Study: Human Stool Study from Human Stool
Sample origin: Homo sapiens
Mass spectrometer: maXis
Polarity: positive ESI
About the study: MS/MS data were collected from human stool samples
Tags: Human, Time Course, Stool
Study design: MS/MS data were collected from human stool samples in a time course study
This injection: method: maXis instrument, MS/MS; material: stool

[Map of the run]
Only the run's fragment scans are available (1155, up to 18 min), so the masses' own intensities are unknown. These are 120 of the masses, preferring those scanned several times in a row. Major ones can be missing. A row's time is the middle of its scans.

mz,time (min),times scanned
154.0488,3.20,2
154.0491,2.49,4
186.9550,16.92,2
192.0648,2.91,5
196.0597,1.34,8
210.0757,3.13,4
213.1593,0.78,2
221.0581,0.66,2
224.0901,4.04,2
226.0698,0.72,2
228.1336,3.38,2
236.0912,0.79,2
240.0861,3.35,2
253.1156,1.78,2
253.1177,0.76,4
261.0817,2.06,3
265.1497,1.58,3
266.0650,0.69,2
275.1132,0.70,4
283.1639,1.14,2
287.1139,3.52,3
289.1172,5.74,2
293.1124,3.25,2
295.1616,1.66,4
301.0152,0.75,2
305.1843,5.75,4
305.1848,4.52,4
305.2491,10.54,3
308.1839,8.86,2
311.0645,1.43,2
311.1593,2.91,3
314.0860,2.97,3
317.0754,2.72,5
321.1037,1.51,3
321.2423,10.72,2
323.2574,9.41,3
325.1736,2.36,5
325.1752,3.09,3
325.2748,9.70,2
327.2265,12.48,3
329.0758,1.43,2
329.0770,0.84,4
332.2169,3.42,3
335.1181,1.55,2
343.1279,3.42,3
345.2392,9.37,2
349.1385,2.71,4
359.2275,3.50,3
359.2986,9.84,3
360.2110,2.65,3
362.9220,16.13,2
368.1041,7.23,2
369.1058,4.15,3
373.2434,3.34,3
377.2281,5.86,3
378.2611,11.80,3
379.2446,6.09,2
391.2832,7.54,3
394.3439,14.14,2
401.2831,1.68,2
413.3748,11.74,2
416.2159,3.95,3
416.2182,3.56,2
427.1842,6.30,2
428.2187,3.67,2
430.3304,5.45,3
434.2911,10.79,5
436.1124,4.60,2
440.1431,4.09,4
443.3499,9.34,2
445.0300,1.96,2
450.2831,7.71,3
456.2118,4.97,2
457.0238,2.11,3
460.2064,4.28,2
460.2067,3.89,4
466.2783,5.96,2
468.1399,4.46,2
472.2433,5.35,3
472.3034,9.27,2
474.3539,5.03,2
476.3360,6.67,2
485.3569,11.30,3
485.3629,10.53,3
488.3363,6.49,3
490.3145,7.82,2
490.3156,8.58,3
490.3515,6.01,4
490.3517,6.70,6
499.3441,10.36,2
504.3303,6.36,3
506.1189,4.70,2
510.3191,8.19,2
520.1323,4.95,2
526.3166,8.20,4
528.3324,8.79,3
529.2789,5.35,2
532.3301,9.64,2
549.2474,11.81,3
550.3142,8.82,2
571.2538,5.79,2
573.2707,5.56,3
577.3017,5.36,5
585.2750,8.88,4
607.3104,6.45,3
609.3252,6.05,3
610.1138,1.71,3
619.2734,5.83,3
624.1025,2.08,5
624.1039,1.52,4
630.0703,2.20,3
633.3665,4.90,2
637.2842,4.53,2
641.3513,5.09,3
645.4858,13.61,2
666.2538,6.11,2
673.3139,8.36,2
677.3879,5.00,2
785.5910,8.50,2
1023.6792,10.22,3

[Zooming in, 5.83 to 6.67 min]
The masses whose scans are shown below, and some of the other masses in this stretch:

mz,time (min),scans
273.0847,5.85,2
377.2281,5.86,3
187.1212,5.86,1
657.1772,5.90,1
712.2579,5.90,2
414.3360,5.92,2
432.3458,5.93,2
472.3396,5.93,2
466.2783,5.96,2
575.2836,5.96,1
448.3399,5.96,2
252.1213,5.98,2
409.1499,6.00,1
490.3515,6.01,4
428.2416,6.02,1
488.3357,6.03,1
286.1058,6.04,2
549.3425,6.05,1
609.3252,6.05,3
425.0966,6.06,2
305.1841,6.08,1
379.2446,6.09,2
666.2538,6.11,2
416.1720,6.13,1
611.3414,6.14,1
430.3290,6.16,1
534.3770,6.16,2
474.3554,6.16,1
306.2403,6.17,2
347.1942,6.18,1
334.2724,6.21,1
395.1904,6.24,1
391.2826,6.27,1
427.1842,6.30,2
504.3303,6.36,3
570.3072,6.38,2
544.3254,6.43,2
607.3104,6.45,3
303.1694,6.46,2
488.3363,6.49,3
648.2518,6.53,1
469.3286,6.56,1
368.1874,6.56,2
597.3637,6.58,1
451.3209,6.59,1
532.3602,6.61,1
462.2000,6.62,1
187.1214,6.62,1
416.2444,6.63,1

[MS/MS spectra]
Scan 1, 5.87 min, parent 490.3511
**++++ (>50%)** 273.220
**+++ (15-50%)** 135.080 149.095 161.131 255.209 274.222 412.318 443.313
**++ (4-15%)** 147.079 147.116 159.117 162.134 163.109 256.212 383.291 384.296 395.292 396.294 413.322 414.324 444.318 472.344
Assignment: Likely formula C29H47NO5 ([M+H]+, ion C29H48NO5+). Likely class: Steroids and steroid derivatives.
Possible structures for C29H47NO5 [M+H]+ (probability): 10% CC(=O)OC1CC(CO)CNC12OC1CC3C4CCC5CC(O)CCC5(C)C4CCC3(C)C1C2C (in silico); 90% something else
Peak assignments: 135.080 C9H11O+; 147.079 C10H11O+; 147.116 C11H15+; 149.095 C10H13O+; 159.117 C12H15+; 161.131 C12H17+; 163.109 C11H15O+; 255.209 C19H27+; 273.220 C19H29O+; 383.291 C26H39O2+; 395.292 C27H39O2+; 412.318 C27H42NO2+ loss of C2H6O3; 443.313 C28H43O4+ loss of CH5NO

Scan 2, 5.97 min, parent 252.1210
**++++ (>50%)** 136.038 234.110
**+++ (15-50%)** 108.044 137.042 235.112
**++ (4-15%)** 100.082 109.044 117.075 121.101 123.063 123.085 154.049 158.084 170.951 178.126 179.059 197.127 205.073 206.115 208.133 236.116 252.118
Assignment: Likely formula C13H17NO4 ([M+H]+, ion C13H18NO4+).
Possible structures for C13H17NO4 [M+H]+ (probability): 18% 2-hydroxy-5-(3-methylpentanoylamino)benzoic acid, CCC(C)CC(=O)Nc1ccc(O)c(C(=O)O)c1; 14% 5-(hexanoylamino)-2-hydroxybenzoic acid, CCCCCC(=O)Nc1ccc(O)c(C(=O)O)c1; 68% something else
Peak assignments: 108.044 C6H6NO+; 121.101 C9H13+; 136.038 C7H6NO2+; 154.049 C7H8NO3+ loss of C6H10O; 206.115 C12H16NO2+ loss of CH2O2; 208.133 C12H18NO2+ loss of CO2; 234.110 C13H16NO3+ loss of H2O

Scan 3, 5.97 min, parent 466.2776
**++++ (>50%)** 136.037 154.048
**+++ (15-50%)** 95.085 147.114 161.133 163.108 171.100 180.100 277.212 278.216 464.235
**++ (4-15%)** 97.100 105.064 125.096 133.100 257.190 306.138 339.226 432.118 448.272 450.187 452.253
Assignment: Tentative composition C25H40NO7+.
Peak assignments: 95.085 C7H11+; 97.100 C7H13+; 125.096 C8H13O+; 133.100 C10H13+; 136.037 C7H6NO2+; 154.048 C7H8NO3+; 161.133 C12H17+; 171.100 C9H15O3+; 180.100 C10H14NO2+; 257.190 C18H25O+; 277.212 C18H29O2+

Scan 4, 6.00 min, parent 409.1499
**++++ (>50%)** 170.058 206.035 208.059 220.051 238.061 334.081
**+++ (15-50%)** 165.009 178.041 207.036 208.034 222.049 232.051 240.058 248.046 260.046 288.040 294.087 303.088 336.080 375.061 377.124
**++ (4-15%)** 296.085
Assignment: [M+H]+ of C20H25ClN2O5. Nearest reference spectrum amlodipine, CCOC(=O)C1=C(COCCN)NC(C)=C(C(=O)OC)C1c1ccccc1Cl; the fit is partial, so an isomer is as likely. Ambiguous: CCOC(=O)C1=C(COCCN)N=C(C)C(C(=O)OC)C1c1ccccc1Cl fits too.
Peak assignments: 165.009 C9H6ClO+; 178.041 C10H9ClN+; 206.035 C11H9ClNO+; 208.034 C7H11ClNO4+; 208.059 C10H10NO4+; 220.051 C12H11ClNO+; 232.051 C13H11ClNO+; 238.061 C12H13ClNO2+; 248.046 C13H11ClNO2+; 260.046 C14H11ClNO2+; 294.087 C15H17ClNO3+; 303.088 C16H16ClN2O2+; 334.081 C17H17ClNO4+ loss of C3H9NO; 377.124 C19H22ClN2O4+ loss of CH4O

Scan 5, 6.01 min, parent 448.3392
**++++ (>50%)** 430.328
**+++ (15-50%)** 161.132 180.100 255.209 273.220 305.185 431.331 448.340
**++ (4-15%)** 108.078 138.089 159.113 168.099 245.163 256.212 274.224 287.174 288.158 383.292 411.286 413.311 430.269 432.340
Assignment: Ion formula C27H46NO4+; adduct and structure open. This scan alone may not settle the call.
Peak assignments: 138.089 C8H12NO+; 161.132 C12H17+; 180.100 C10H14NO2+; 255.209 C19H27+; 273.220 C19H29O+; 383.292 C26H39O2+; 430.328 C27H44NO3+ loss of H2O; 448.340 C27H46NO4+ (precursor)

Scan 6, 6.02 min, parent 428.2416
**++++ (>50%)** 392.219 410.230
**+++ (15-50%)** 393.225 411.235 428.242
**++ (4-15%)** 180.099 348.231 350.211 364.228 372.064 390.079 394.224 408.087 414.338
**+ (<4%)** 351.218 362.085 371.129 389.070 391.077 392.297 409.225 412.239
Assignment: Ion formula C25H34NO5+; adduct and structure open.
Possible structures for C25H33NO5 [M+H]+ (probability): 18% Cytochalasin Z11, C=C1C(C)C2C(Cc3ccccc3)NC(=O)C2(O)C(C=CCC(C)C(=O)C(C)O)C1O; 3% Cytochalasin Z15E, CC(=O)C(O)C(C)CC=CC1C2OC2(C)C(C)C2C(Cc3ccccc3)NC(=O)C12O; 79% something else
Peak assignments: 348.231 C24H30NO+ loss of CH4O4; 350.211 C23H28NO2+ loss of C2H6O3; 364.228 C24H30NO2+ loss of CH2O2 + H2O; 392.219 C25H30NO3+ loss of 2 H2O; 410.230 C25H32NO4+ loss of H2O

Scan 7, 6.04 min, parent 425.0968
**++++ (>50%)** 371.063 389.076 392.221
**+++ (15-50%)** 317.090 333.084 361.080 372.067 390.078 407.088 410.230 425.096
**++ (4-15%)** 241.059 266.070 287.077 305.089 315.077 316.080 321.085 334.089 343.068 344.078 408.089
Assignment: Likely formula C21H16N2O8 ([M+H]+, ion C21H17N2O8+).
Peak assignments: 241.059 C13H9N2O3+; 305.089 C18H13N2O3+; 315.077 C19H11N2O3+; 316.080 C16H14NO6+; 317.090 C19H13N2O3+; 321.085 C18H13N2O4+; 333.084 C19H13N2O4+ loss of C2H4O4; 343.068 C20H11N2O4+; 361.080 C20H13N2O5+ loss of CH2O2 + H2O; 371.063 C21H11N2O5+ loss of 3 H2O; 389.076 C21H13N2O6+ loss of 2 H2O; 407.088 C21H15N2O7+ loss of H2O; 425.096 C21H17N2O8+ (precursor)

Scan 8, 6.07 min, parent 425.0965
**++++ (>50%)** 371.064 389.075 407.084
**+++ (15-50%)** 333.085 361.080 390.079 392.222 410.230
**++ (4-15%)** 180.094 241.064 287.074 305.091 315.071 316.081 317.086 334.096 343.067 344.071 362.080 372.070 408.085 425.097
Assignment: Likely formula C21H16N2O8 ([M+H]+, ion C21H17N2O8+). Likely class: Benzene and substituted derivatives.
Peak assignments: 305.091 C18H13N2O3+; 316.081 C16H14NO6+; 333.085 C19H13N2O4+ loss of C2H4O4; 344.071 C17H14NO7+ loss of C4H3NO; 361.080 C20H13N2O5+ loss of CH2O2 + H2O; 371.064 C21H11N2O5+ loss of 3 H2O; 389.075 C21H13N2O6+ loss of 2 H2O; 407.084 C21H15N2O7+ loss of H2O; 425.097 C21H17N2O8+ (precursor)

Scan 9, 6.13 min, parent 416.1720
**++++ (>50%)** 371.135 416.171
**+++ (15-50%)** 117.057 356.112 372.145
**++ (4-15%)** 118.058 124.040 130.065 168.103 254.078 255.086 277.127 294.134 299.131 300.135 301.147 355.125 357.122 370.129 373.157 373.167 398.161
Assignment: Precursor loses H2O to 398.161, HNCO to 373.167, C2H6O to 370.129. By mass alone: 130.065 C9H8N+, 124.040 C6H6NO2+. Often a marker: 130.065 (indole methylene); isomers are possible.

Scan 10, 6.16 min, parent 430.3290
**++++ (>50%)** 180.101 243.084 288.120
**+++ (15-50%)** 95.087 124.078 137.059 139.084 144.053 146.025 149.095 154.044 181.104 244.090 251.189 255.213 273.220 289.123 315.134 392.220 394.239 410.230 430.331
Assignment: Tentative composition C27H44NO3+. This scan alone may not settle the call. Much of the strong signal is not assigned to this ion.

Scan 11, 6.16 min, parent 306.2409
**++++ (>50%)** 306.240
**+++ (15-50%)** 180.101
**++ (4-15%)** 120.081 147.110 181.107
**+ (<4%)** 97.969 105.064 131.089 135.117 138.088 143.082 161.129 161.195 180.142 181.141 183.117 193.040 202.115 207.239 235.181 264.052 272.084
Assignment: Tentative composition C19H32NO2+.

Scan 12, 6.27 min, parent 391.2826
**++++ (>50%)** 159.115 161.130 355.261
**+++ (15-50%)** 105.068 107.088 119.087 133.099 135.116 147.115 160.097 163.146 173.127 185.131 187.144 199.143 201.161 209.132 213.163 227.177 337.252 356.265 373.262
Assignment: Ion formula C24H39O4+; adduct and structure open.

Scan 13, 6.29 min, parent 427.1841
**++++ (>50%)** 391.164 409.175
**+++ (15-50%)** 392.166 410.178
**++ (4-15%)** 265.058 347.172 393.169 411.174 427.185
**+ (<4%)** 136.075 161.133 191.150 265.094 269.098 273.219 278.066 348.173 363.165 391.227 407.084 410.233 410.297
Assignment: Likely formula C23H26N2O6 ([M+H]+, ion C23H27N2O6+).
Peak assignments: 265.058 C15H9N2O3+; 347.172 C22H23N2O2+ loss of CH4O4; 391.164 C23H23N2O4+ loss of 2 H2O; 409.175 C23H25N2O5+ loss of H2O; 427.185 C23H27N2O6+ (precursor)

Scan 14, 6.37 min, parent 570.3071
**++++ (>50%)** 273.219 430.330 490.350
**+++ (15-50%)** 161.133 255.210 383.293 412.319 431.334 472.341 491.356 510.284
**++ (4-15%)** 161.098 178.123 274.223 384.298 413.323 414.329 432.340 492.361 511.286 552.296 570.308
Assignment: Likely formula C29H47NO8S ([M+H]+, ion C29H48NO8S+).
Peak assignments: 161.098 C8H17OS+; 161.133 C12H17+; 178.123 C8H20NOS+; 255.210 C19H27+; 273.219 C19H29O+; 472.341 C29H46NO4+ loss of H2O4S; 490.350 C29H48NO5+ loss of SO3; 510.284 C27H44NO6S+ loss of C2H4O2; 552.296 C29H46NO7S+ loss of H2O; 570.308 C29H48NO8S+ (precursor)

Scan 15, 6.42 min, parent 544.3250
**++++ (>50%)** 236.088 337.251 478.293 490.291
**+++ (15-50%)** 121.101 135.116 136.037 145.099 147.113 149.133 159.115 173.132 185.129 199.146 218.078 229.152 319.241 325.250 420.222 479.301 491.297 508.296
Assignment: Likely formula C31H45NO7 ([M+H]+, ion C31H46NO7+). Likely class: Steroids and steroid derivatives. This scan alone may not settle the call.
Possible structures for C31H45NO7 [M+H]+ (probability): 17% CC(CCC(=O)Nc1ccc(O)c(C(=O)O)c1)C1CCC2C3C(O)CC4CC(O)CCC4(C)C3CC(O)C12C (in silico); 83% something else
Peak assignments: 121.101 C9H13+; 135.116 C10H15+; 145.099 C11H13+; 159.115 C12H15+; 173.132 C13H17+; 199.146 C15H19+; 319.241 C24H31+; 325.250 C23H33O+; 337.251 C24H33O+; 478.293 C30H40NO4+; 490.291 C31H40NO4+ loss of 3 H2O

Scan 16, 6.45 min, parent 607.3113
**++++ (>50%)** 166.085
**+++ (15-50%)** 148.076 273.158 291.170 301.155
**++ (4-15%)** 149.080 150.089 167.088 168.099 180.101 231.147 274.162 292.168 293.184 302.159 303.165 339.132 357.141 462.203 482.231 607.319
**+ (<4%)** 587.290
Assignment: Tentative composition C33H43N4O7+. Likely class: Tetrapyrroles and derivatives.
Peak assignments: 148.076 C9H10NO+; 166.085 C9H12NO2+; 180.101 C10H14NO2+; 231.147 C14H19N2O+; 273.158 C16H21N2O2+; 291.170 C16H23N2O3+; 292.168 C20H22NO+; 293.184 C16H25N2O3+; 303.165 C12H23N4O5+; 339.132 C19H19N2O4+; 482.231 C31H32NO4+

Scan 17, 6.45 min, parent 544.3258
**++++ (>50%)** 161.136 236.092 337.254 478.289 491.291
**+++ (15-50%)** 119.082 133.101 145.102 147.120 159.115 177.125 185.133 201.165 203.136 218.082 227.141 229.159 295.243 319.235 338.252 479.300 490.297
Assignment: Likely formula C31H45NO7 ([M+H]+, ion C31H46NO7+). This scan alone may not settle the call.
Possible structures for C31H45NO7 [M+H]+ (probability): 17% CC(CCC(=O)Nc1ccc(O)c(C(=O)O)c1)C1CCC2C3C(O)CC4CC(O)CCC4(C)C3CC(O)C12C (in silico); 83% something else
Peak assignments: 133.101 C10H13+; 145.102 C11H13+; 159.115 C12H15+; 177.125 C12H17O+; 227.141 C16H19O+; 229.159 C16H21O+; 236.092 C12H14NO4+; 338.252 C16H36NO6+; 490.297 C31H40NO4+ loss of 3 H2O

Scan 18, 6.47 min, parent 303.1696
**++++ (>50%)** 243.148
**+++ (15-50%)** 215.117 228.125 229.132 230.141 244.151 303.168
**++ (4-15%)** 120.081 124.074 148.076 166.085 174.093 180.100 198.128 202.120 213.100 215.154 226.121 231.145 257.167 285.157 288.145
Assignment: [M+H]+ of C17H22N2O3; a weak lead is CCC1=C(C)C(=O)NC1=Cc1[nH]c(C)c(CCC(=O)O)c1C or something close to it.
Possible structures for C17H22N2O3 [M+H]+ (probability): 10% CCC1=C(C)C(=O)NC1=Cc1[nH]c(C)c(CCC(=O)O)c1C; 4% CCC1=C(CC)C(=Cc2[nH]cc(CCC(=O)O)c2C)NC1=O; 3% CCC1=C(C)C(=O)NC1=Cc1cc(C)c(CCCC(=O)O)[nH]1; 83% something else
Peak assignments: 120.081 C8H10N+; 124.074 C7H10NO+; 148.076 C9H10NO+; 166.085 C9H12NO2+; 180.100 C10H14NO2+; 198.128 C14H16N+; 202.120 C13H16NO+; 213.100 C13H13N2O+ loss of C4H10O2; 215.117 C13H15N2O+ loss of C4H8O2; 215.154 C14H19N2+ loss of C3H4O3; 226.121 C15H16NO+ loss of C2H7NO2; 229.132 C14H17N2O+ loss of C3H6O2; 243.148 C15H19N2O+ loss of C2H4O2; 285.157 C17H21N2O2+ loss of H2O; 303.168 C17H23N2O3+ (precursor)

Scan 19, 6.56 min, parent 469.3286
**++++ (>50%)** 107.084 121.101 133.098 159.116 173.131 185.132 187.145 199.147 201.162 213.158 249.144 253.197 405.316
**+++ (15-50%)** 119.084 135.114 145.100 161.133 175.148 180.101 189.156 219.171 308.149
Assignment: Ion formula C30H45O4+; adduct and structure open.
Peak assignments: 107.084 C8H11+; 119.084 C9H11+; 121.101 C9H13+; 145.100 C11H13+; 159.116 C12H15+; 161.133 C12H17+; 173.131 C13H17+; 175.148 C13H19+; 185.132 C14H17+; 187.145 C14H19+; 199.147 C15H19+; 201.162 C15H21+; 219.171 C15H23O+; 405.316 C29H41O+ loss of CH2O2 + H2O

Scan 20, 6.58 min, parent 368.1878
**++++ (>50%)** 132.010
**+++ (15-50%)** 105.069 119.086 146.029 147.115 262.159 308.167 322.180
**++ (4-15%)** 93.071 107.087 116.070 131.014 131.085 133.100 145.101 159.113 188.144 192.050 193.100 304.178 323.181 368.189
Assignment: Likely formula C19H29NO4S ([M+H]+, ion C19H30NO4S+).
Peak assignments: 93.071 C7H9+; 105.069 C8H9+; 116.070 C5H10NO2+; 119.086 C9H11+; 131.014 C5H7O2S+; 131.085 C10H11+; 132.010 C4H6NO2S+; 133.100 C10H13+; 145.101 C11H13+; 147.115 C11H15+; 193.100 C15H13+; 308.167 C17H26NO2S+ loss of C2H4O2; 322.180 C18H28NO2S+ loss of CH2O2; 368.189 C19H30NO4S+ (precursor)

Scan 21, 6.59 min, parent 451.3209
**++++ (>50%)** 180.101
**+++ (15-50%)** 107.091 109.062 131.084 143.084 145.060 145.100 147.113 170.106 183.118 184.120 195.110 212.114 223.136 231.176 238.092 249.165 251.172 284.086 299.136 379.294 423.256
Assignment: Tentative composition C30H43O3+. This ion alone may not settle the call. Much of the strong signal is not assigned to this ion.

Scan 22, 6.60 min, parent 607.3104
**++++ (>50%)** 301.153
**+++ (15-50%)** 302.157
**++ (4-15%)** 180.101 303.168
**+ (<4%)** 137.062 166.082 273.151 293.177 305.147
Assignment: Tentative composition C33H43N4O7+. Likely class: Tetrapyrroles and derivatives.
Peak assignments: 180.101 C10H14NO2+; 301.153 C17H21N2O3+; 303.168 C17H23N2O3+

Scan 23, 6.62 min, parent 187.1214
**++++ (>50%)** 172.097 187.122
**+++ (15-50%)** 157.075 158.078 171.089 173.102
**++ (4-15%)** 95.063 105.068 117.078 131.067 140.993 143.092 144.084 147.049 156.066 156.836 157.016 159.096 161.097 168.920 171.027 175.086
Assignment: Likely formula C12H14N2 ([M+H]+, ion C12H15N2+).

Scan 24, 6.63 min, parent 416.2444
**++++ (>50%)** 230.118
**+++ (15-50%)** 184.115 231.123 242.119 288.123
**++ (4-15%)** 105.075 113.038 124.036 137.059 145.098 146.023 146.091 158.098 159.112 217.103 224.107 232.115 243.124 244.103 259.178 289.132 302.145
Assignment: By mass alone: 113.038 C9H5+.

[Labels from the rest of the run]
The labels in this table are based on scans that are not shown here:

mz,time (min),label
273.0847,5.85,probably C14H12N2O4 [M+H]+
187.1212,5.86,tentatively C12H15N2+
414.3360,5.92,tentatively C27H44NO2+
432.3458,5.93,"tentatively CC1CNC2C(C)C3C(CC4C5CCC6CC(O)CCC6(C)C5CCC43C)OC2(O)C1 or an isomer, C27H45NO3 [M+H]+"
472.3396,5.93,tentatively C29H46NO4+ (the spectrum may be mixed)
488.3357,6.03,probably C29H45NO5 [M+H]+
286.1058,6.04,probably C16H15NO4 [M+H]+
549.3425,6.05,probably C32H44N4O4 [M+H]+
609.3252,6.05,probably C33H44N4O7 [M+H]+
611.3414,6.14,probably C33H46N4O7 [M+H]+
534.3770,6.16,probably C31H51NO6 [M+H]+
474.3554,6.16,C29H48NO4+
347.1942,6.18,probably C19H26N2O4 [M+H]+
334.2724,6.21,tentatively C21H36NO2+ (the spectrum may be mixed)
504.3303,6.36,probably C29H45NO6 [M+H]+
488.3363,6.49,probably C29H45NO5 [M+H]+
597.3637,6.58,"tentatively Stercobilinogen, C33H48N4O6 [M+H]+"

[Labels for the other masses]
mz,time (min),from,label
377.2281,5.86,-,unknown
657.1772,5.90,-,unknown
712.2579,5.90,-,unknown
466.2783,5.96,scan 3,tentatively C25H40NO7+
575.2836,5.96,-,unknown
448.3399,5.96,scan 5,probably C27H46NO4+
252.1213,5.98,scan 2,probably C13H17NO4 [M+H]+
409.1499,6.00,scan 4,"tentatively amlodipine or an isomer, C20H25ClN2O5 [M+H]+"
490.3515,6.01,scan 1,probably C29H47NO5 [M+H]+
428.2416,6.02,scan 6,C25H34NO5+
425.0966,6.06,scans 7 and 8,probably C21H16N2O8 [M+H]+
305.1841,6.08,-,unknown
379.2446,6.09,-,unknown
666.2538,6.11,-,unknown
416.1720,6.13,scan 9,unknown
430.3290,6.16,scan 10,tentatively C27H44NO3+ (the spectrum may be mixed)
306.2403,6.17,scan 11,tentatively C19H32NO2+
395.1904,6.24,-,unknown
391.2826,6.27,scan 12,probably C24H39O4+
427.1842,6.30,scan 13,probably C23H26N2O6 [M+H]+
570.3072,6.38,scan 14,probably C29H47NO8S [M+H]+
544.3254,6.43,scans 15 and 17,probably C31H45NO7 [M+H]+
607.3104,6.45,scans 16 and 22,tentatively C33H43N4O7+
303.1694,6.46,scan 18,"tentatively CCC1=C(C)C(=O)NC1=Cc1[nH]c(C)c(CCC(=O)O)c1C or an isomer, C17H22N2O3 [M+H]+"
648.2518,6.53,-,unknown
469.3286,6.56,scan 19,C30H45O4+
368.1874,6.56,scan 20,probably C19H29NO4S [M+H]+
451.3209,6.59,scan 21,tentatively C30H43O3+ (the spectrum may be mixed)
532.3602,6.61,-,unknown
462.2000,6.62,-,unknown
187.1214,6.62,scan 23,probably C12H14N2 [M+H]+
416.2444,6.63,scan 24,unknown